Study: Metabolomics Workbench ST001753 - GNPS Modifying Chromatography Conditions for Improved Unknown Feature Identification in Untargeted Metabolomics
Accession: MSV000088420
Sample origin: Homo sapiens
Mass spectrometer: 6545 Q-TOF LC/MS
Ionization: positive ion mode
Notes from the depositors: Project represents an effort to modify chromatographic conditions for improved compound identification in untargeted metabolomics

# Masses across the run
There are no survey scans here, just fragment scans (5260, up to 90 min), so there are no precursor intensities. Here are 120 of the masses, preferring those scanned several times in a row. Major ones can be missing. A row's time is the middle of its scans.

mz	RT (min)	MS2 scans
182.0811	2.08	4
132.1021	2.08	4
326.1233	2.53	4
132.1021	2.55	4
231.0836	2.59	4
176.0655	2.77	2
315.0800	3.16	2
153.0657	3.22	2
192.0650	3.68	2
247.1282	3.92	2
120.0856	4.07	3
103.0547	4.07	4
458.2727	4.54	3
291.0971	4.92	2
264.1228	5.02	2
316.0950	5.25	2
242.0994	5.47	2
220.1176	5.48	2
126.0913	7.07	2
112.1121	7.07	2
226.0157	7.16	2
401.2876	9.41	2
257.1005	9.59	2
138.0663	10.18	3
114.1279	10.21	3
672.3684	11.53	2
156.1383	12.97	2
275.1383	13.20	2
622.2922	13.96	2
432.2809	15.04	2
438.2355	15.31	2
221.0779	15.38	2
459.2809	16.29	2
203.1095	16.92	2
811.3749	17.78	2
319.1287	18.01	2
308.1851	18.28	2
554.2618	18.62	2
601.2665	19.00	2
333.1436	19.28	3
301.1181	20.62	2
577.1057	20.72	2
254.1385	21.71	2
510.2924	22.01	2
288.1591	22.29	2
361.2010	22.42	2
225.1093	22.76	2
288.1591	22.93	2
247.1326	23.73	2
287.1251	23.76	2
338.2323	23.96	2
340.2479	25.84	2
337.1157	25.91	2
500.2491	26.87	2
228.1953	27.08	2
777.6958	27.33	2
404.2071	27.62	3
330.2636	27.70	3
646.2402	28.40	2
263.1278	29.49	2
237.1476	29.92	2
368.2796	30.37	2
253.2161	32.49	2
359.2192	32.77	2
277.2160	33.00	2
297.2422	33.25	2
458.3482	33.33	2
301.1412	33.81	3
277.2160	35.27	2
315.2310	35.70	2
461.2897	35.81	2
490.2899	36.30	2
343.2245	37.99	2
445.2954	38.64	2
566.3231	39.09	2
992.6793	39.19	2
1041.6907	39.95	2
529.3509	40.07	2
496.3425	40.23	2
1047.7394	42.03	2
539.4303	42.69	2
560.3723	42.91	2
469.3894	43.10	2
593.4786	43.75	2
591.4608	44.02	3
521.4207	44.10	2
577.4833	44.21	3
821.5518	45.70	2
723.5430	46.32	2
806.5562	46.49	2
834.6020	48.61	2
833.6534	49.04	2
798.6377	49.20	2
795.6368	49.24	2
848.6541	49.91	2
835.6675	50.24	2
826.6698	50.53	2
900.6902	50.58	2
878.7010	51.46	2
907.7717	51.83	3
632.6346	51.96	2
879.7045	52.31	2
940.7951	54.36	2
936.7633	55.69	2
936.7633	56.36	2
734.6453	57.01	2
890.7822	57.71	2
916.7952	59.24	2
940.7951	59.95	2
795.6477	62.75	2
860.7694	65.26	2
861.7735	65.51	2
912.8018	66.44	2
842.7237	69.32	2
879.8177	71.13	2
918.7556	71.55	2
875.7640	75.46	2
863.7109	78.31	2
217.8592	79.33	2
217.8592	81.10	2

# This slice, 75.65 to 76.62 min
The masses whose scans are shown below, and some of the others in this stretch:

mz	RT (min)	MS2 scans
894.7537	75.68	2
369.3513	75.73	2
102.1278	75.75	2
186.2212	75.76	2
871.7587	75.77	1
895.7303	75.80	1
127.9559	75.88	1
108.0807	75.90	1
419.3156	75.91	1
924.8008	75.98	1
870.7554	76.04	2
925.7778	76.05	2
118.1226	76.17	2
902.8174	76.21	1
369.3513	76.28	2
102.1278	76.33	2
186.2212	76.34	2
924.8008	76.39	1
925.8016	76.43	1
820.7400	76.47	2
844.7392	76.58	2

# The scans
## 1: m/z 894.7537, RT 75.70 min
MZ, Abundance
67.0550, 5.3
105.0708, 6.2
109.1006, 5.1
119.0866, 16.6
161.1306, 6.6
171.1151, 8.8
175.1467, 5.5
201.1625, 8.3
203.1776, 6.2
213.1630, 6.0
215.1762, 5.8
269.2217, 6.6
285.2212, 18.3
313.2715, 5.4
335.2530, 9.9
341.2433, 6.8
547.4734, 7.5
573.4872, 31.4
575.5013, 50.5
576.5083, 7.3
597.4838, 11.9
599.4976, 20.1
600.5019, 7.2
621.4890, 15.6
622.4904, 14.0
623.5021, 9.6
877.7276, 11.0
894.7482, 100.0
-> [M+NH4]+ of TG 54:7, C57H96O6 (rule-based lipid annotation).
Peak formulas, by exact mass:
  67.0550 C5H7+
  109.1006 C8H13+
  201.1625 C15H21+
  213.1630 C16H21+
  285.2212 C20H29O+
  313.2715 C19H37O3+
  573.4872 C37H65O4+
  575.5013 C37H67O4+
  576.5083 C37H68O4+•
  597.4838 C39H65O4+
  621.4890 C41H65O4+
  623.5021 C41H67O4+
  877.7276 C57H97O6+
  894.7482 C57H100NO6+ precursor

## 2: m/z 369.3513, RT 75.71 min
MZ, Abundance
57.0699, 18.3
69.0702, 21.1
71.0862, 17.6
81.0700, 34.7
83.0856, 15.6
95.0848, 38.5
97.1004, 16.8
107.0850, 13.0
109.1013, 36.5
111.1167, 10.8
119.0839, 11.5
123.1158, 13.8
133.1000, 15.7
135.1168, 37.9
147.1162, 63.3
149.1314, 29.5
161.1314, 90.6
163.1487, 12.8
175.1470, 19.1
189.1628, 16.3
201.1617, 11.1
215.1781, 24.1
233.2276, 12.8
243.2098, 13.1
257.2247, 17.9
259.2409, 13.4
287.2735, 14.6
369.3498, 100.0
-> The ion is C27H45+.
Peak formulas, by exact mass:
  57.0699 C4H9+
  69.0702 C5H9+
  71.0862 C5H11+
  81.0700 C6H9+
  83.0856 C6H11+
  95.0848 C7H11+
  97.1004 C7H13+
  107.0850 C8H11+
  109.1013 C8H13+
  111.1167 C8H15+
  123.1158 C9H15+
  133.1000 C10H13+
  135.1168 C10H15+
  147.1162 C11H15+
  149.1314 C11H17+
  161.1314 C12H17+
  163.1487 C12H19+
  175.1470 C13H19+
  189.1628 C14H21+
  215.1781 C16H23+
  243.2098 C18H27+
  257.2247 C19H29+
  259.2409 C19H31+
  287.2735 C21H35+
  369.3498 C27H45+ precursor

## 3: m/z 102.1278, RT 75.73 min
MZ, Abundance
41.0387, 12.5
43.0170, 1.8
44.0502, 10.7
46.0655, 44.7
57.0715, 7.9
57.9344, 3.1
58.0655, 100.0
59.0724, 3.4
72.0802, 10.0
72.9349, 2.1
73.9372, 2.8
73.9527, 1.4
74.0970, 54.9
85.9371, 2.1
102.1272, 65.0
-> Tentatively Triethylamine, CCN(CC)CC or a related isomer (C6H15N, [M+H]+). Class: Organonitrogen compounds.
Peak formulas, by exact mass:
  41.0387 C3H5+
  44.0502 C2H6N+
  46.0655 C2H8N+
  58.0655 C3H8N+
  72.0802 C4H10N+
  74.0970 C4H12N+
  102.1272 C6H16N+ precursor
Candidates for C6H15N [M+H]+, with the chance of each:
  Triethylamine, CCN(CC)CC, p=0.48
  not listed, p=0.52

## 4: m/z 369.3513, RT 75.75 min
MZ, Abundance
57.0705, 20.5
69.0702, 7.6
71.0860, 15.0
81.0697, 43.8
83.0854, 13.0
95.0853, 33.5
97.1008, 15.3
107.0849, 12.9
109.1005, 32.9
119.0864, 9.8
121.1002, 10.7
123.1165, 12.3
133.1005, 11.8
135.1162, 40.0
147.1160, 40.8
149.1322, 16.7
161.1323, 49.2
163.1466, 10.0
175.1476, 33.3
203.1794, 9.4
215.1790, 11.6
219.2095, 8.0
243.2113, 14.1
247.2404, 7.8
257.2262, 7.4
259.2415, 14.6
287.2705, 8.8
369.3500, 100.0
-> The ion is C27H45+.
Peak formulas, by exact mass:
  57.0705 C4H9+
  69.0702 C5H9+
  71.0860 C5H11+
  81.0697 C6H9+
  83.0854 C6H11+
  95.0853 C7H11+
  97.1008 C7H13+
  107.0849 C8H11+
  109.1005 C8H13+
  121.1002 C9H13+
  123.1165 C9H15+
  133.1005 C10H13+
  135.1162 C10H15+
  147.1160 C11H15+
  149.1322 C11H17+
  161.1323 C12H17+
  175.1476 C13H19+
  203.1794 C15H23+
  215.1790 C16H23+
  219.2095 C16H27+
  243.2113 C18H27+
  247.2404 C18H31+
  257.2262 C19H29+
  259.2415 C19H31+
  369.3500 C27H45+ precursor

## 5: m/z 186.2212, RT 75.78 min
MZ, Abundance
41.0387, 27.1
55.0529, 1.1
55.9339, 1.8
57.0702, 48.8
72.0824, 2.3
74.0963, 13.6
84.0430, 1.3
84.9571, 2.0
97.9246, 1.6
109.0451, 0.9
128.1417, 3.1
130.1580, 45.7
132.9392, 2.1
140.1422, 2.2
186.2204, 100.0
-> The ion is C12H28N+. Class: Organonitrogen compounds.
Peak formulas, by exact mass:
  41.0387 C3H5+
  57.0702 C4H9+
  74.0963 C4H12N+
  130.1580 C8H20N+
  186.2204 C12H28N+ precursor

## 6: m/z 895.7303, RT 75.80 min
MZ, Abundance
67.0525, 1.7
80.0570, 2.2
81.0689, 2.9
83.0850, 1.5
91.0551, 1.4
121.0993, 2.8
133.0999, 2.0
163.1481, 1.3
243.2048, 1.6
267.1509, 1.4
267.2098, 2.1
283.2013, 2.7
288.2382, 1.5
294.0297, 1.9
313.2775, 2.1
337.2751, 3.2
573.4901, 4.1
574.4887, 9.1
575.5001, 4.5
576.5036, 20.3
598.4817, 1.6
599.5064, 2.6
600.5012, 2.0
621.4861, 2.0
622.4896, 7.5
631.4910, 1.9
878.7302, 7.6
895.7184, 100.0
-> Low-mass fragments fit 163.1481 C12H19+, 83.0850 C6H11+, 81.0689 C6H9+. No confident formula. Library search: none.

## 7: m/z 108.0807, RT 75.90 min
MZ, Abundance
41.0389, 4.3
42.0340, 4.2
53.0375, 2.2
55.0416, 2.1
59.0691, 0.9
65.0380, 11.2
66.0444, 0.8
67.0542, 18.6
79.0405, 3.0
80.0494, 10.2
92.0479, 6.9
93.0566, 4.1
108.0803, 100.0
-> C7H9N, [M+H]+: 2,6-Dimethylpyridine or an isomer (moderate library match). Cc1cccc(C)n1. Class: Pyridines and derivatives.
Peak formulas, by exact mass:
  41.0389 C3H5+
  42.0340 C2H4N+
  65.0380 C5H5+
  67.0542 C5H7+
  80.0494 C5H6N+
  93.0566 C6H7N+•
  108.0803 C7H10N+ precursor

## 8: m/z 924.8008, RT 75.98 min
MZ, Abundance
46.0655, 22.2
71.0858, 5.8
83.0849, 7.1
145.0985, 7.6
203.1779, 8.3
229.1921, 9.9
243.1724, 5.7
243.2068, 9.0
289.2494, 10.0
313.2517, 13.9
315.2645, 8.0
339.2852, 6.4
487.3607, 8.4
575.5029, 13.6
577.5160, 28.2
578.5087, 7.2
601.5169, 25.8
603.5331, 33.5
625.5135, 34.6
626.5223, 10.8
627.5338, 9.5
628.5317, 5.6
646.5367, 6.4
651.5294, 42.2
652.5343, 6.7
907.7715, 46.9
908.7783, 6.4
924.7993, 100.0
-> The ion is C59H106NO6+. Class: Glycerolipids.
Peak formulas, by exact mass:
  71.0858 C5H11+
  83.0849 C6H11+
  313.2517 C22H33O+
  575.5029 C37H67O4+
  577.5160 C37H69O4+
  601.5169 C39H69O4+
  603.5331 C39H71O4+
  626.5223 C41H70O4+•
  627.5338 C41H71O4+
  646.5367 C40H72NO5+
  907.7715 C59H103O6+
  908.7783 C59H104O6+•
  924.7993 C59H106NO6+ precursor

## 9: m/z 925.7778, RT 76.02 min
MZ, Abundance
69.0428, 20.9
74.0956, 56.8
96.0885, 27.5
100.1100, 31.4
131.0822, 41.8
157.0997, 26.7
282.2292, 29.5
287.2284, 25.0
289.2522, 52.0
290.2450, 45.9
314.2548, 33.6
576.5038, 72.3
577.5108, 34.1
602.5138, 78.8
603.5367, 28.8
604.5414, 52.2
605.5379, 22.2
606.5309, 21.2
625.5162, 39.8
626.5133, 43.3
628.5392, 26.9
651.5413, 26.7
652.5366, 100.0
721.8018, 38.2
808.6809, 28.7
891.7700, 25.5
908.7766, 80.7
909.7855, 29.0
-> Low-mass fragments fit 74.0956 C4H12N+. No confident formula. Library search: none.

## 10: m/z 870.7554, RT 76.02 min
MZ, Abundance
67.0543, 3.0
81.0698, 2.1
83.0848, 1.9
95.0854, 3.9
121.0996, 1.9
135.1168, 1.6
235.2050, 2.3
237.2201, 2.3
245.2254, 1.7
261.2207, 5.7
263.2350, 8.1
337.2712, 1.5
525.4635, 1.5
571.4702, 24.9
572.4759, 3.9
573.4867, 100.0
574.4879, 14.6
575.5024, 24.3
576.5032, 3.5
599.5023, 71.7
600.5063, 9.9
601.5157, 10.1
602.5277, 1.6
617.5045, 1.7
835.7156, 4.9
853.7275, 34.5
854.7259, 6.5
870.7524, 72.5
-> triacylglycerol; TG 52:5; C55H96O6; [M+NH4]+.
Peak formulas, by exact mass:
  261.2207 C18H29O+
  263.2350 C18H31O+
  571.4702 C37H63O4+
  573.4867 C37H65O4+
  575.5024 C37H67O4+
  599.5023 C39H67O4+
  601.5157 C39H69O4+
  835.7156 C55H95O5+
  853.7275 C55H97O6+
  870.7524 C55H100NO6+ precursor

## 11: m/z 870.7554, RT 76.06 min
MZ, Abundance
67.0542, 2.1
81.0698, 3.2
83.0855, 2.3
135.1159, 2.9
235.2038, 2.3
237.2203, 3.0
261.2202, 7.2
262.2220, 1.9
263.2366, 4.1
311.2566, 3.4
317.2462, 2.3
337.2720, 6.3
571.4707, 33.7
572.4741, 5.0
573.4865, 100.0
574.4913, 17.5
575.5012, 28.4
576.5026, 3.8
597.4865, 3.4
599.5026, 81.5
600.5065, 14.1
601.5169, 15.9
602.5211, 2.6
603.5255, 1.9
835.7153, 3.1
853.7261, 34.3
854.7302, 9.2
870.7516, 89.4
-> Lipid: TG 52:5 (C55H96O6, [M+NH4]+).
Peak formulas, by exact mass:
  261.2202 C18H29O+
  263.2366 C18H31O+
  337.2720 C21H37O3+
  571.4707 C37H63O4+
  573.4865 C37H65O4+
  575.5012 C37H67O4+
  599.5026 C39H67O4+
  601.5169 C39H69O4+
  853.7261 C55H97O6+
  870.7516 C55H100NO6+ precursor

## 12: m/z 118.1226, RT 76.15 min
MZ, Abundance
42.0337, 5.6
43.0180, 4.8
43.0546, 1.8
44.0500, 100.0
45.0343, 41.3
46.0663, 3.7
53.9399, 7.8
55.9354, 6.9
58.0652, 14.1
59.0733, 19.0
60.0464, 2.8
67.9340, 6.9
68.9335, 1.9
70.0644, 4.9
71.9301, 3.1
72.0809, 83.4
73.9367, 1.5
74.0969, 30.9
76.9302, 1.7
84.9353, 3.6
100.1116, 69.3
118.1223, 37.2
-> Putatively N,N-Diethylethanolamine (C6H15NO, [M+H]+): CCN(CC)CCO.
Peak formulas, by exact mass:
  44.0500 C2H6N+
  45.0343 C2H5O+
  58.0652 C3H8N+
  70.0644 C4H8N+
  72.0809 C4H10N+
  74.0969 C4H12N+
  100.1116 C6H14N+
  118.1223 C6H16NO+ precursor

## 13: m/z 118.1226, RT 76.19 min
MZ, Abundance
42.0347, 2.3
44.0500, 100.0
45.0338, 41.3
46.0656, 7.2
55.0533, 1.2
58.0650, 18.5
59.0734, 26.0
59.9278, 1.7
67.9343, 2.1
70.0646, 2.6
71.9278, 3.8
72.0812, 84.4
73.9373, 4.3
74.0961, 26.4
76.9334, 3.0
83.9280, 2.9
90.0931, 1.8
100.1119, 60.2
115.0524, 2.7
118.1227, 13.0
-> [M+H]+ of N,N-Diethylethanolamine (C6H15NO); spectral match. CCN(CC)CCO. Compound class: Organic nitrogen compounds / Organonitrogen compounds.
Peak formulas, by exact mass:
  44.0500 C2H6N+
  45.0338 C2H5O+
  46.0656 C2H8N+
  58.0650 C3H8N+
  70.0646 C4H8N+
  72.0812 C4H10N+
  74.0961 C4H12N+
  100.1119 C6H14N+
  118.1227 C6H16NO+ precursor

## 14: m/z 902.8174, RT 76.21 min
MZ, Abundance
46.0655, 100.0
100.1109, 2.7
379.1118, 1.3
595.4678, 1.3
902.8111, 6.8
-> The ion is C57H108NO6+.

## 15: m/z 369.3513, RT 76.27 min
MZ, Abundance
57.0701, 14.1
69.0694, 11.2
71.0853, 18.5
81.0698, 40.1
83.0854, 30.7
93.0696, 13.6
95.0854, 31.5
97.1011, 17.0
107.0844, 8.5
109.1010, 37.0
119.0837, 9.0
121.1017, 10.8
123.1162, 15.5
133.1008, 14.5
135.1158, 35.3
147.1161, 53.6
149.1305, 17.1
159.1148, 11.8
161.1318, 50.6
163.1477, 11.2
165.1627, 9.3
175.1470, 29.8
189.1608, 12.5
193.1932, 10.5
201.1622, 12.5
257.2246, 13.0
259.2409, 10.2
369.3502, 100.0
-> The ion is C27H45+. Class: Steroids and steroid derivatives.
Peak formulas, by exact mass:
  57.0701 C4H9+
  69.0694 C5H9+
  71.0853 C5H11+
  81.0698 C6H9+
  83.0854 C6H11+
  93.0696 C7H9+
  95.0854 C7H11+
  97.1011 C7H13+
  107.0844 C8H11+
  109.1010 C8H13+
  121.1017 C9H13+
  123.1162 C9H15+
  133.1008 C10H13+
  135.1158 C10H15+
  147.1161 C11H15+
  161.1318 C12H17+
  163.1477 C12H19+
  165.1627 C12H21+
  175.1470 C13H19+
  257.2246 C19H29+
  259.2409 C19H31+
  369.3502 C27H45+ precursor

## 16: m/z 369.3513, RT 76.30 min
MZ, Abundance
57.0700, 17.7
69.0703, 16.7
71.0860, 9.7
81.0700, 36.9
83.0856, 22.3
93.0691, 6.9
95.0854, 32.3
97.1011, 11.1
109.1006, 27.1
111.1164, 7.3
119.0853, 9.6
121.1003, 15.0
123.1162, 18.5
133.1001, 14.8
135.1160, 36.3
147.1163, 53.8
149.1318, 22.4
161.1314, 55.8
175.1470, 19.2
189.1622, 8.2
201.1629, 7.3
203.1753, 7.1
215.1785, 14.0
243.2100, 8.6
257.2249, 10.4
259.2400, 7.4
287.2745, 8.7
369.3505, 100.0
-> The ion is C27H45+. Class: Steroids and steroid derivatives.
Peak formulas, by exact mass:
  57.0700 C4H9+
  69.0703 C5H9+
  71.0860 C5H11+
  81.0700 C6H9+
  83.0856 C6H11+
  93.0691 C7H9+
  95.0854 C7H11+
  97.1011 C7H13+
  109.1006 C8H13+
  111.1164 C8H15+
  119.0853 C9H11+
  121.1003 C9H13+
  123.1162 C9H15+
  133.1001 C10H13+
  135.1160 C10H15+
  147.1163 C11H15+
  149.1318 C11H17+
  161.1314 C12H17+
  175.1470 C13H19+
  201.1629 C15H21+
  215.1785 C16H23+
  243.2100 C18H27+
  257.2249 C19H29+
  369.3505 C27H45+ precursor

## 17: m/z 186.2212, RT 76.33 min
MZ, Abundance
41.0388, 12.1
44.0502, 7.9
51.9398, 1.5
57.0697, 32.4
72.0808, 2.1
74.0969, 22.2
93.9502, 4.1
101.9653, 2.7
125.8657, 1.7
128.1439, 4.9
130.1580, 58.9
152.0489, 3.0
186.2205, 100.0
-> The ion is C12H28N+. Class: Organonitrogen compounds.
Peak formulas, by exact mass:
  41.0388 C3H5+
  44.0502 C2H6N+
  57.0697 C4H9+
  74.0969 C4H12N+
  128.1439 C8H18N+
  130.1580 C8H20N+
  186.2205 C12H28N+ precursor

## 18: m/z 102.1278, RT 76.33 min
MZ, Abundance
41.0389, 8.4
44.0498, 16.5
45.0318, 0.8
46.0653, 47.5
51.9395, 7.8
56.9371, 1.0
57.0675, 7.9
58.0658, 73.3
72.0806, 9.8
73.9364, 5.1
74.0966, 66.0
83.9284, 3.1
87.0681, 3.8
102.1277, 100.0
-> Tentatively Triethylamine, CCN(CC)CC or a related isomer (C6H15N, [M+H]+). Class: Organonitrogen compounds.
Peak formulas, by exact mass:
  41.0389 C3H5+
  44.0498 C2H6N+
  46.0653 C2H8N+
  58.0658 C3H8N+
  72.0806 C4H10N+
  74.0966 C4H12N+
  102.1277 C6H16N+ precursor
Candidates for C6H15N [M+H]+, with the chance of each:
  Triethylamine, CCN(CC)CC, p=0.47
  not listed, p=0.53

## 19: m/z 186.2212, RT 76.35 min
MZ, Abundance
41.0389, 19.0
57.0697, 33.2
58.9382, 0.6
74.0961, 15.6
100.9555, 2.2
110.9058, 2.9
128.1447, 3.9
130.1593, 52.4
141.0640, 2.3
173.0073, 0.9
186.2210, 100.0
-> The ion is C12H28N+. Class: Organonitrogen compounds.
Peak formulas, by exact mass:
  41.0389 C3H5+
  57.0697 C4H9+
  74.0961 C4H12N+
  130.1593 C8H20N+
  186.2210 C12H28N+ precursor

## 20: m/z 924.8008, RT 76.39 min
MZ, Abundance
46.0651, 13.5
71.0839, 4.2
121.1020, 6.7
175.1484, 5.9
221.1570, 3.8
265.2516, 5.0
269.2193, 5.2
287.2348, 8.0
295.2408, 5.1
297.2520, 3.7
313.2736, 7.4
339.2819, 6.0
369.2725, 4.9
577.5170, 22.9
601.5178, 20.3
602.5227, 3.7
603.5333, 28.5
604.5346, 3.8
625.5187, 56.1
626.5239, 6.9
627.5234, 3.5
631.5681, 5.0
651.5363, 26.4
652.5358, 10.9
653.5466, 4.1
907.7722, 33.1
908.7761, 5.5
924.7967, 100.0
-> The ion is C59H106NO6+.
Peak formulas, by exact mass:
  175.1484 C13H19+
  265.2516 C18H33O+
  287.2348 C20H31O+
  295.2408 C22H31+
  313.2736 C19H37O3+
  577.5170 C37H69O4+
  601.5178 C39H69O4+
  603.5333 C39H71O4+
  625.5187 C41H69O4+
  651.5363 C43H71O4+
  653.5466 C43H73O4+
  907.7722 C59H103O6+
  924.7967 C59H106NO6+ precursor

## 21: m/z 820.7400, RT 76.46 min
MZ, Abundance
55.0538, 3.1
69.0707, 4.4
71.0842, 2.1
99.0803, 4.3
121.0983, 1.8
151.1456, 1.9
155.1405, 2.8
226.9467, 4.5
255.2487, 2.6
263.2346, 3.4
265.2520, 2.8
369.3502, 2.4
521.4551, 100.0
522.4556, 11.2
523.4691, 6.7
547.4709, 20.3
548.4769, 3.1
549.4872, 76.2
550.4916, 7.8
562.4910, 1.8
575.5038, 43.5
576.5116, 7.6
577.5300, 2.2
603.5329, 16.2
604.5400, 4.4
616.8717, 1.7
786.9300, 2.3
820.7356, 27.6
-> [M+NH4]+ of TG 48:2, C51H94O6 (rule-based lipid annotation).
Peak formulas, by exact mass:
  69.0707 C5H9+
  99.0803 C6H11O+
  521.4551 C33H61O4+
  523.4691 C33H63O4+
  547.4709 C35H63O4+
  549.4872 C35H65O4+
  575.5038 C37H67O4+
  603.5329 C39H71O4+
  820.7356 C51H98NO6+ precursor

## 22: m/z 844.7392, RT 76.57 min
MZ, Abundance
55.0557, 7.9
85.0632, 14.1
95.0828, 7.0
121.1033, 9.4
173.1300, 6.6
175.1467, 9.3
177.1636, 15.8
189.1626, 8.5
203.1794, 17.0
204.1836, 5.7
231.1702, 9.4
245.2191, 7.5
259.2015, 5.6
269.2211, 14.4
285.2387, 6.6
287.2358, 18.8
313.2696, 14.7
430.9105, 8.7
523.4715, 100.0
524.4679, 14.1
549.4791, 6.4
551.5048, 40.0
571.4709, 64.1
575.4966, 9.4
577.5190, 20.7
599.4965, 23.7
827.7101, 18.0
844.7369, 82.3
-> The ion is C53H98NO6+. Class: Glycerolipids.
Peak formulas, by exact mass:
  175.1467 C13H19+
  177.1636 C13H21+
  189.1626 C14H21+
  203.1794 C15H23+
  287.2358 C20H31O+
  523.4715 C33H63O4+
  524.4679 C32H62NO4+
  571.4709 C37H63O4+
  577.5190 C37H69O4+
  827.7101 C53H95O6+
  844.7369 C53H98NO6+ precursor

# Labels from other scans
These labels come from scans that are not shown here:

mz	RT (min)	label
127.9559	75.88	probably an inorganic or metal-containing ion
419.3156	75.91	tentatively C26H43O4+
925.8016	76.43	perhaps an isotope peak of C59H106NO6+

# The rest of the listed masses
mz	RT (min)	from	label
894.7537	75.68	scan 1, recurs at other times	TG 54:7, C57H96O6 [M+NH4]+ (perhaps background, or a peak's tail)
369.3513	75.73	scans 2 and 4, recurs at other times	C27H45+ (perhaps background, or a peak's tail)
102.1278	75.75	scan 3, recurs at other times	tentatively Triethylamine or an isomer, C6H15N [M+H]+, usually a lab contaminant (perhaps background, or a peak's tail)
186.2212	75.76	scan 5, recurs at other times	C12H28N+ (perhaps background, or a peak's tail)
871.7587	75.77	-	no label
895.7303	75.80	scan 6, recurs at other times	no label (perhaps background, or a peak's tail)
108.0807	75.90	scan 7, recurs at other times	tentatively 2,6-Dimethylpyridine or an isomer, C7H9N [M+H]+, usually a lab contaminant (perhaps background, or a peak's tail)
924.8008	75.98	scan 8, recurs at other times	C59H106NO6+ (perhaps background, or a peak's tail)
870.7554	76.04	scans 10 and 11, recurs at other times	TG 52:5, C55H96O6 [M+NH4]+ (perhaps background, or a peak's tail)
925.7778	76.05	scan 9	no label
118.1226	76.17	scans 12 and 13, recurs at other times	putatively N,N-Diethylethanolamine, C6H15NO [M+H]+, usually a lab contaminant (perhaps background, or a peak's tail)
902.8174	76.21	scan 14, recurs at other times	C57H108NO6+ (perhaps background, or a peak's tail)
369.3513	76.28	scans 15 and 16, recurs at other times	C27H45+ (perhaps background, or a peak's tail)
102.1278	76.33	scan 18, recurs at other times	tentatively Triethylamine or an isomer, C6H15N [M+H]+, usually a lab contaminant (perhaps background, or a peak's tail)
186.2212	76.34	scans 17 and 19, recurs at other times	C12H28N+ (perhaps background, or a peak's tail)
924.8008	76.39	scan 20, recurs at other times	C59H106NO6+ (perhaps background, or a peak's tail)
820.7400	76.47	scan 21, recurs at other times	TG 48:2, C51H94O6 [M+NH4]+ (perhaps background, or a peak's tail)
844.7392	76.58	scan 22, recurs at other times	C53H98NO6+ (perhaps background, or a peak's tail)